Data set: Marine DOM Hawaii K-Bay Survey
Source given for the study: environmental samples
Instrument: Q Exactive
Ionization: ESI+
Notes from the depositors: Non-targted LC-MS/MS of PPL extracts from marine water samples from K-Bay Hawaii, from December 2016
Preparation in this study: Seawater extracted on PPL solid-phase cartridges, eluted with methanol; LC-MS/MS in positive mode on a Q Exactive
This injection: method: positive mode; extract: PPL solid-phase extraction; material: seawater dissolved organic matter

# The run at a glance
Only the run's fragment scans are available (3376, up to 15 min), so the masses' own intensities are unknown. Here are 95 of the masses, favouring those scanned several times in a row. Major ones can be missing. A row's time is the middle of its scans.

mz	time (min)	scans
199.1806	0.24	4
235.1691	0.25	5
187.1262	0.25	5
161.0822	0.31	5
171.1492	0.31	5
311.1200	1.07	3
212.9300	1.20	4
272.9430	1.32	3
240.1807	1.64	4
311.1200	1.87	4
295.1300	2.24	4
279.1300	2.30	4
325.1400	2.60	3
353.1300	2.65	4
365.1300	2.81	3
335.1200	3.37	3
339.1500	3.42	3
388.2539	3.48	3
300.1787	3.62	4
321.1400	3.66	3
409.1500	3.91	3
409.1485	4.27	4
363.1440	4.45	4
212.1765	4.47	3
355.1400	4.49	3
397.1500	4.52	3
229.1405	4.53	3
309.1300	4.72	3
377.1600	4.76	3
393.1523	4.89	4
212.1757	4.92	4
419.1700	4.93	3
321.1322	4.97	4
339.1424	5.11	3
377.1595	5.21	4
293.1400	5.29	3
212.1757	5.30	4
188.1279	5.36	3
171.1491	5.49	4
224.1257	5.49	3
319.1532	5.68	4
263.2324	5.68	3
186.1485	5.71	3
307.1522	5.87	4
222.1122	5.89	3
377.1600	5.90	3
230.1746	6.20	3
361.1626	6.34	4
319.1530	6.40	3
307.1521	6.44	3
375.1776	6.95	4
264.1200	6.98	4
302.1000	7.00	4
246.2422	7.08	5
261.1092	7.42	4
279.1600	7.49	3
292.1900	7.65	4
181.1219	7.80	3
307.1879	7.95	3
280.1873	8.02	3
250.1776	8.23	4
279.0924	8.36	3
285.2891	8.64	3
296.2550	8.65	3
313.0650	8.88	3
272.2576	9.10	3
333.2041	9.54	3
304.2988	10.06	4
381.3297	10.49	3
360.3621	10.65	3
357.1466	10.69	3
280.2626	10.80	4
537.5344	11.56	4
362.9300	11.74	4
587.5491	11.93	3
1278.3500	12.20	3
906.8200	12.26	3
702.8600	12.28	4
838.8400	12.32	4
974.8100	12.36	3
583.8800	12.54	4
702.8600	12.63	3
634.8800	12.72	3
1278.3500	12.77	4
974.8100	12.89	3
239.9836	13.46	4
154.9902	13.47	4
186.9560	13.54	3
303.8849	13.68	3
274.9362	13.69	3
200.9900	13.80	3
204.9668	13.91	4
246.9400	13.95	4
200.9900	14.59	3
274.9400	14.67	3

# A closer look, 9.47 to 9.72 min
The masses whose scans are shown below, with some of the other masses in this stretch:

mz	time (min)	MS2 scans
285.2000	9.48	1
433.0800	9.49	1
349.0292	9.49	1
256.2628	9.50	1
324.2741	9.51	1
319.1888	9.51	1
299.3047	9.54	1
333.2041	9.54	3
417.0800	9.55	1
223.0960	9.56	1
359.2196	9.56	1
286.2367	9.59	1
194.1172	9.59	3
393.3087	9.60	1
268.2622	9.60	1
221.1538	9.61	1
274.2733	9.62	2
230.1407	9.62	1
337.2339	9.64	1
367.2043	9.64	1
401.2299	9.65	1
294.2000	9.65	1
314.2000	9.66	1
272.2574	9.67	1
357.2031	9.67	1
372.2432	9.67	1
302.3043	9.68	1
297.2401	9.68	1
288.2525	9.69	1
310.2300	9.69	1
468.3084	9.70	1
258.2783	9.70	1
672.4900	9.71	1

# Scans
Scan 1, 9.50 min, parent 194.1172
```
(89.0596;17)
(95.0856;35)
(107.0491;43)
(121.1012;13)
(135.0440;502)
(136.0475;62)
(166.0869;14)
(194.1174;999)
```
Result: The ion is C11H16NO2+. Confidence 0.99.
Fragment ions:
- m/z 194.1174 C11H16NO2+ precursor
- m/z 135.0440 C8H7O2+ (loss of C3H9N)
- m/z 107.0491 C7H7O+ (loss of C4H9NO)
- m/z 95.0856 C7H11+ (loss of C4H5NO2)

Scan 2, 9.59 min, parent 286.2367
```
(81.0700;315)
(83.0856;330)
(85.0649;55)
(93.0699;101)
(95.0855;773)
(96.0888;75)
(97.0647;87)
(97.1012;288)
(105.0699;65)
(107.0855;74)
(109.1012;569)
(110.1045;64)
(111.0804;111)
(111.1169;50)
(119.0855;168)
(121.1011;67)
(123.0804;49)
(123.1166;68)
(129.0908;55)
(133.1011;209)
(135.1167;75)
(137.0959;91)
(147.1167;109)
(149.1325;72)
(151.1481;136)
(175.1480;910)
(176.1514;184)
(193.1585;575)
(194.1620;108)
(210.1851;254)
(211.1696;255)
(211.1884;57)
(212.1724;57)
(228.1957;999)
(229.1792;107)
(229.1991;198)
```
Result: The ion is C16H32NO3+. Confidence 0.99.
Fragment ions:
- m/z 229.1792 C13H25O3+ (loss of C3H7N)
- m/z 228.1957 C13H26NO2+ (loss of C3H6O)
- m/z 211.1696 C13H23O2+ (loss of C3H9NO)
- m/z 210.1851 C13H24NO+ (loss of C3H8O2)
- m/z 193.1585 C13H21O+
- m/z 175.1480 C13H19+
- m/z 151.1481 C11H19+ (loss of C5H13NO3)
- m/z 149.1325 C11H17+
- m/z 147.1167 C11H15+
- m/z 137.0959 C9H13O+
- m/z 135.1167 C10H15+
- m/z 133.1011 C10H13+
- m/z 129.0908 C7H13O2+ (loss of C9H19NO)
- m/z 123.1166 C9H15+ (loss of C7H17NO3)
- m/z 123.0804 C8H11O+
- m/z 121.1011 C9H13+
- m/z 119.0855 C9H11+
- m/z 111.1169 C8H15+ (loss of C8H17NO3)
- m/z 111.0804 C7H11O+ (loss of C9H21NO2)
- m/z 109.1012 C8H13+ (loss of C8H19NO3)
- m/z 107.0855 C8H11+
- m/z 105.0699 C8H9+
- m/z 97.1012 C7H13+ (loss of C9H19NO3)
- m/z 97.0647 C6H9O+ (loss of C10H23NO2)
- m/z 95.0855 C7H11+ (loss of C9H21NO3)
- m/z 93.0699 C7H9+
- m/z 85.0649 C5H9O+
- m/z 83.0856 C6H11+
- m/z 81.0700 C6H9+

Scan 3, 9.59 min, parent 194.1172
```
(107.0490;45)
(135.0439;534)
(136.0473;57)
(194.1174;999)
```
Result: The ion is C11H16NO2+. Confidence 0.99.
Fragment ions:
- m/z 194.1174 C11H16NO2+ precursor
- m/z 135.0439 C8H7O2+ (loss of C3H9N)
- m/z 107.0490 C7H7O+ (loss of C4H9NO)

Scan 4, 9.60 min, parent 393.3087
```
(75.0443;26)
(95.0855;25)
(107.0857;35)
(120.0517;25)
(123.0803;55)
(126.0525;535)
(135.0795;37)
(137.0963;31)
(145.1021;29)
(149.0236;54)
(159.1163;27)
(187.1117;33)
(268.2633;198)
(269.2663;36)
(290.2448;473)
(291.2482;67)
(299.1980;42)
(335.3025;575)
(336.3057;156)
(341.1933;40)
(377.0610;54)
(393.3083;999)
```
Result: Likely Myristamidopropyl betaine, CCCCCCCCCCCCCC(=O)NCCC[N+](C)(C)CC(=O)[O-] or a close isomer (C21H42N2O3, [M+Na]+). Confidence 0.71. Likely class: Carboxylic acids and derivatives.
Fragment ions:
- m/z 393.3083 C21H42N2NaO3+ precursor
- m/z 335.3025 C19H40N2NaO+ (loss of C2H2O2)
- m/z 290.2448 C17H33NNaO+ (loss of C4H9NO2)
- m/z 268.2633 C17H34NO+ (loss of C4H8NNaO2)
- m/z 187.1117 C13H15O+
- m/z 159.1163 C12H15+
- m/z 145.1021 C11H13+
- m/z 137.0963 C9H13O+
- m/z 135.0795 C9H11O+
- m/z 126.0525 C4H9NNaO2+
- m/z 123.0803 C8H11O+
- m/z 107.0857 C8H11+
- m/z 95.0855 C7H11+
- m/z 75.0443 C3H7O2+

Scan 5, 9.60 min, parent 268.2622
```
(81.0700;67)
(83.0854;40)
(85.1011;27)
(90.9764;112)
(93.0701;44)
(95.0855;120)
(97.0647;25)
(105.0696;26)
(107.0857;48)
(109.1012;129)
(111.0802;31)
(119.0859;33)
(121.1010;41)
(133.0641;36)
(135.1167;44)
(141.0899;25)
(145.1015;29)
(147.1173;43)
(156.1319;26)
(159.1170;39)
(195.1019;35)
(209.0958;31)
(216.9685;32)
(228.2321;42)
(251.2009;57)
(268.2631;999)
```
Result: Ion formula probably C17H34NO+. This scan alone may not settle the call. Confidence 0.78.
Fragment ions:
- m/z 268.2631 C17H34NO+ precursor
- m/z 228.2321 C14H30NO+ (loss of C3H4)
- m/z 147.1173 C11H15+
- m/z 135.1167 C10H15+
- m/z 121.1010 C9H13+
- m/z 119.0859 C9H11+
- m/z 111.0802 C7H11O+ (loss of C10H23N)
- m/z 109.1012 C8H13+ (loss of C9H21NO)
- m/z 107.0857 C8H11+
- m/z 105.0696 C8H9+
- m/z 97.0647 C6H9O+ (loss of C11H25N)
- m/z 95.0855 C7H11+ (loss of C10H23NO)
- m/z 93.0701 C7H9+
- m/z 85.1011 C6H13+ (loss of C11H21NO)
- m/z 83.0854 C6H11+ (loss of C11H23NO)
- m/z 81.0700 C6H9+ (loss of C11H25NO)

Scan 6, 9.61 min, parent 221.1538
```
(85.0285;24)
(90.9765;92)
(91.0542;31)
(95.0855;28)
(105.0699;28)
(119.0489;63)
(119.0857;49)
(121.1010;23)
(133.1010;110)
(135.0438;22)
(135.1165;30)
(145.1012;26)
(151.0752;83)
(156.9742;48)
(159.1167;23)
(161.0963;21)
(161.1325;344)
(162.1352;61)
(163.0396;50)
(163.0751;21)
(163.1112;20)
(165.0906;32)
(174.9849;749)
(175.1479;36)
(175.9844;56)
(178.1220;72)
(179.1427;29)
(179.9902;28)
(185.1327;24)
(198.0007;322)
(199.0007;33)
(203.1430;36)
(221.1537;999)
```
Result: The ion is C14H21O2+.

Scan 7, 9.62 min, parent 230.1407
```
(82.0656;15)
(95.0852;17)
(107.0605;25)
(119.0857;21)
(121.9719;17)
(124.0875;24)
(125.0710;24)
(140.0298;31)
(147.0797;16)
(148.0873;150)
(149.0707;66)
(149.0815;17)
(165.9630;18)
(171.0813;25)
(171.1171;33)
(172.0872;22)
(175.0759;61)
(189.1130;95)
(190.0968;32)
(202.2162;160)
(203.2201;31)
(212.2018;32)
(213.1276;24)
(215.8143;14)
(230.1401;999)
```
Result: The ion is C12H16N5+. This scan alone may not settle the call.

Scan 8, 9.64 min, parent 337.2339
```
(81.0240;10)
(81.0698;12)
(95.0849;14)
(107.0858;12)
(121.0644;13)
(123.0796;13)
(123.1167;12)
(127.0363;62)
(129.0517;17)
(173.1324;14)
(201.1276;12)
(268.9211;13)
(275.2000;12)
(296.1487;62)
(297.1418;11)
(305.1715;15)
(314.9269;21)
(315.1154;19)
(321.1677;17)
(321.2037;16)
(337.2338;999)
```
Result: Ion formula probably C18H34NaO4+. This scan alone may not settle the call.

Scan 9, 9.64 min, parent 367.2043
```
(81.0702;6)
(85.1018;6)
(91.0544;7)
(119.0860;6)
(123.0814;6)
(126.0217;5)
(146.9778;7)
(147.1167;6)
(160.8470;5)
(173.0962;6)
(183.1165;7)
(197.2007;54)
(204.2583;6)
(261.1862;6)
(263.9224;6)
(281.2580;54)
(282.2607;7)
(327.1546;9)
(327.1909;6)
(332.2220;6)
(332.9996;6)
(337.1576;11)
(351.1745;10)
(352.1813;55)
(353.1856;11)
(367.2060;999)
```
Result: Fragments with one fitting formula: 147.1167 C11H15+, 119.0860 C9H11+, 91.0544 C7H7+, 85.1018 C6H13+, 81.0702 C6H9+.

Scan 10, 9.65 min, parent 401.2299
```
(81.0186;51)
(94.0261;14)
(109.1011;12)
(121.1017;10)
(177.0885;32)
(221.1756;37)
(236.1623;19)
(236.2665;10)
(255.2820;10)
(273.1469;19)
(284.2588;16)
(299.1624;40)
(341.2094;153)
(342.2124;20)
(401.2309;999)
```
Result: Mass differences fit C2H4O2 to 341.2094. Fragments with one fitting formula: 121.1017 C9H13+, 109.1011 C8H13+.

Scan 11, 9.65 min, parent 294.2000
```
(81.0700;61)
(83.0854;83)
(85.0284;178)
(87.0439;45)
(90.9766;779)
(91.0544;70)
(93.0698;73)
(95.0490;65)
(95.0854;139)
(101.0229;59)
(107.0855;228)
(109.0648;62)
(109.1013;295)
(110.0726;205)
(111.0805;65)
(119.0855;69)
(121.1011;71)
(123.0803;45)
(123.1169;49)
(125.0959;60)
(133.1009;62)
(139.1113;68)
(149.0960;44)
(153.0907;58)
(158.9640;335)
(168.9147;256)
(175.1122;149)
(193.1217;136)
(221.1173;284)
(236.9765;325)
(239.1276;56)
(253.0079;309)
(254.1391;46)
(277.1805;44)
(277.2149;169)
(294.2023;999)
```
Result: Fragments with one fitting formula: 133.1009 C10H13+, 123.1169 C9H15+, 121.1011 C9H13+, 119.0855 C9H11+, 109.1013 C8H13+, 107.0855 C8H11+, 95.0854 C7H11+, 93.0698 C7H9+, 91.0544 C7H7+, 87.0439 C4H7O2+, 85.0284 C4H5O2+, 83.0854 C6H11+, 81.0700 C6H9+.

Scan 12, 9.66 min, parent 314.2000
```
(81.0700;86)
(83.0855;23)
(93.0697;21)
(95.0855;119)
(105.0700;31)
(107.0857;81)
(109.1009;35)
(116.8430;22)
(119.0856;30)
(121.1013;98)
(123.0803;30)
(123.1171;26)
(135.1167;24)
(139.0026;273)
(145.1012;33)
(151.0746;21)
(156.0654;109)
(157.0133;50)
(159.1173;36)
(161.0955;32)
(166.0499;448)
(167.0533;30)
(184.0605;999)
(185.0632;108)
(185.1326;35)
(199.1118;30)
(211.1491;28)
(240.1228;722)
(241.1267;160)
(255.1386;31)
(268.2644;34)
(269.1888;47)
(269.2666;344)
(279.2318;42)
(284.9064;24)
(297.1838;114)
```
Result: Fragments with one fitting formula: 121.1013 C9H13+, 107.0857 C8H11+, 95.0855 C7H11+, 81.0700 C6H9+.

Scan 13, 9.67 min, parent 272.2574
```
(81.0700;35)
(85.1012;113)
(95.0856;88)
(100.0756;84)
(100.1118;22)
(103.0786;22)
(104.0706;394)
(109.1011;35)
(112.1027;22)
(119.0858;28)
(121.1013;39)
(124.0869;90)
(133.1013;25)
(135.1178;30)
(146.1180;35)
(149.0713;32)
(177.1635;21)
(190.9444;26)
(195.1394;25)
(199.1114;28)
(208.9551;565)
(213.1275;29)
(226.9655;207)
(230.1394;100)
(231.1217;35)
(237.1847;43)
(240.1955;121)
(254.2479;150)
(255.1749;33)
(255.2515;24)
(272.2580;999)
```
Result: Ion formula probably C16H34NO2+.

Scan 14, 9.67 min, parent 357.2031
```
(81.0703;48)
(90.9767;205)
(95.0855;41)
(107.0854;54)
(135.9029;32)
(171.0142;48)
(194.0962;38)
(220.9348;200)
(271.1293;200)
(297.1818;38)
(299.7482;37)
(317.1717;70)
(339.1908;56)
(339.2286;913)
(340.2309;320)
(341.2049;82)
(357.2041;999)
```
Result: The ion is C20H30NaO4+. This ion alone may not settle the call.

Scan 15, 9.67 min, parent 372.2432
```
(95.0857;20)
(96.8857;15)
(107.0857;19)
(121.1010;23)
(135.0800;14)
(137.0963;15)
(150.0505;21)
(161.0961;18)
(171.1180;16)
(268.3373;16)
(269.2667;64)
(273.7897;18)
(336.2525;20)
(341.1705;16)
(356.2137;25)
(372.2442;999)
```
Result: Ion formula probably C25H30N3+. This scan alone may not settle the call.

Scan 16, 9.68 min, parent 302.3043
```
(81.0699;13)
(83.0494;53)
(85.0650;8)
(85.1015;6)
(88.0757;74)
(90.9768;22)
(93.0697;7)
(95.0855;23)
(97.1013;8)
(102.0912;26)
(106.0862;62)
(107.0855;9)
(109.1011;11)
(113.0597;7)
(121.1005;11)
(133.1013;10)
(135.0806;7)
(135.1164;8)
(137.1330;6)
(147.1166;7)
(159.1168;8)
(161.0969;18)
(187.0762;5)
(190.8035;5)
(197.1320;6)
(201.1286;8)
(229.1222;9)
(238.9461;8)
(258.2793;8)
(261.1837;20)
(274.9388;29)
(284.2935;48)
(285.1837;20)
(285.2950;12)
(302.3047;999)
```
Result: The ion is C18H40NO2+. Confidence 0.99.
Fragment ions:
- m/z 302.3047 C18H40NO2+ precursor
- m/z 258.2793 C16H36NO+ (loss of C2H4O)
- m/z 137.1330 C10H17+
- m/z 135.1164 C10H15+
- m/z 121.1005 C9H13+
- m/z 109.1011 C8H13+
- m/z 107.0855 C8H11+
- m/z 106.0862 C4H12NO2+ (loss of C14H28)
- m/z 102.0912 C5H12NO+
- m/z 97.1013 C7H13+
- m/z 95.0855 C7H11+
- m/z 93.0697 C7H9+
- m/z 88.0757 C4H10NO+
- m/z 85.1015 C6H13+
- m/z 85.0650 C5H9O+
- m/z 83.0494 C5H7O+
- m/z 81.0699 C6H9+

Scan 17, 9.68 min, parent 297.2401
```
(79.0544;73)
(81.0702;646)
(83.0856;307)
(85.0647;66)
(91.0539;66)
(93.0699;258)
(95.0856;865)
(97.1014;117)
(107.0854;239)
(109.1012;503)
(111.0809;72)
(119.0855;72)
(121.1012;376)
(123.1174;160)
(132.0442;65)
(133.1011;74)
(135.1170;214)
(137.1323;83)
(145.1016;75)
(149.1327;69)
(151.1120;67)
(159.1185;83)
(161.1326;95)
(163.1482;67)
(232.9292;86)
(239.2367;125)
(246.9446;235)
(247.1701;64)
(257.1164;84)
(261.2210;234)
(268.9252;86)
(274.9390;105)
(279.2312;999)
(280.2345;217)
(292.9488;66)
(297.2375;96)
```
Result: The ion is C18H33O3+. Confidence 1.00.
Fragment ions:
- m/z 279.2312 C18H31O2+ (loss of H2O)
- m/z 261.2210 C18H29O+ (loss of 2 H2O)
- m/z 239.2367 C16H31O+ (loss of C2H2O2)
- m/z 163.1482 C12H19+ (loss of C6H14O3)
- m/z 161.1326 C12H17+
- m/z 151.1120 C10H15O+ (loss of C8H18O2)
- m/z 149.1327 C11H17+ (loss of C7H16O3)
- m/z 145.1016 C11H13+
- m/z 137.1323 C10H17+ (loss of C8H16O3)
- m/z 135.1170 C10H15+ (loss of C8H18O3)
- m/z 133.1011 C10H13+
- m/z 123.1174 C9H15+ (loss of C9H18O3)
- m/z 121.1012 C9H13+ (loss of C9H20O3)
- m/z 119.0855 C9H11+
- m/z 111.0809 C7H11O+ (loss of C11H22O2)
- m/z 109.1012 C8H13+ (loss of C10H20O3)
- m/z 107.0854 C8H11+ (loss of C10H22O3)
- m/z 97.1014 C7H13+
- m/z 95.0856 C7H11+
- m/z 93.0699 C7H9+
- m/z 91.0539 C7H7+
- m/z 85.0647 C5H9O+
- m/z 83.0856 C6H11+
- m/z 81.0702 C6H9+
- m/z 79.0544 C6H7+

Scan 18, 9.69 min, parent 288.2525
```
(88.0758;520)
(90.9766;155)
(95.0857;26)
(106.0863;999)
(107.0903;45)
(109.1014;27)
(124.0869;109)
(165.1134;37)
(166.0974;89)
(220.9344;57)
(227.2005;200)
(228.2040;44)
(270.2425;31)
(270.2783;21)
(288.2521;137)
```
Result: [M+H]+ of C16H33NO3: Lauryl diethanolamide, CCCCCCCCCCCC(=O)N(CCO)CCO, or an isomer much like it. Confidence 0.96. Likely class: Fatty Acyls.
Chance of each structure for C16H33NO3 [M+H]+:
- Lauryl diethanolamide, CCCCCCCCCCCC(=O)N(CCO)CCO, p=0.15
- none of these, p=0.85
Fragment ions:
- m/z 288.2521 C16H34NO3+ precursor
- m/z 227.2005 C14H27O2+ (loss of C2H7NO)
- m/z 106.0863 C4H12NO2+ (loss of C12H22O)
- m/z 88.0758 C4H10NO+

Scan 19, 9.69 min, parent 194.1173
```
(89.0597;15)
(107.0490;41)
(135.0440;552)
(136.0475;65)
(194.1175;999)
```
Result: The ion is C11H16NO2+. Confidence 0.99.
Fragment ions:
- m/z 194.1175 C11H16NO2+ precursor
- m/z 135.0440 C8H7O2+ (loss of C3H9N)
- m/z 107.0490 C7H7O+ (loss of C4H9NO)

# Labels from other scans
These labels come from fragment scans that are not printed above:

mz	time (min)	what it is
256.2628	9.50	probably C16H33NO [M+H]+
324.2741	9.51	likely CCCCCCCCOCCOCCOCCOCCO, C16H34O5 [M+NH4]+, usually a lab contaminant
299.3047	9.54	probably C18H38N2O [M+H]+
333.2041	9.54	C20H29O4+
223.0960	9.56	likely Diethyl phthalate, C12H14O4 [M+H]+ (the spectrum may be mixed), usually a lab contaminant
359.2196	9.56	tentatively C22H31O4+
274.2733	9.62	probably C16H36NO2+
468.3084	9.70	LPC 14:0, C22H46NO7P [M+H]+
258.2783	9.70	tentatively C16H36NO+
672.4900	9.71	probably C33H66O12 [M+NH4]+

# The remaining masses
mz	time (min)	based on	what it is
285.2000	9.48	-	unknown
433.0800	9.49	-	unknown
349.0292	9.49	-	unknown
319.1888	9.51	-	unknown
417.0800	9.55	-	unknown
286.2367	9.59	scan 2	C16H32NO3+
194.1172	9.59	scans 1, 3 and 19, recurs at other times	C11H16NO2+ (perhaps background, or a peak's tail)
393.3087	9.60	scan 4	likely Myristamidopropyl betaine or an isomer, C21H42N2O3 [M+Na]+, usually a lab contaminant
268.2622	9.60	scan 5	tentatively C17H34NO+
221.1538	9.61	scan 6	probably C14H21O2+
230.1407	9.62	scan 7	probably C12H16N5+
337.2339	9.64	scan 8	tentatively C18H34NaO4+
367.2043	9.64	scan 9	unknown
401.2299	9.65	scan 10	unknown
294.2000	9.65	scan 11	unknown
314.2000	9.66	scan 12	unknown
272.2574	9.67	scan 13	tentatively C16H34NO2+
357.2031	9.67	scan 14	probably C20H30NaO4+
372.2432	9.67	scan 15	tentatively C25H30N3+
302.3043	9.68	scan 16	C18H40NO2+
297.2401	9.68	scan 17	C18H33O3+
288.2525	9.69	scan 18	Lauryl diethanolamide or an isomer, C16H33NO3 [M+H]+, usually a lab contaminant
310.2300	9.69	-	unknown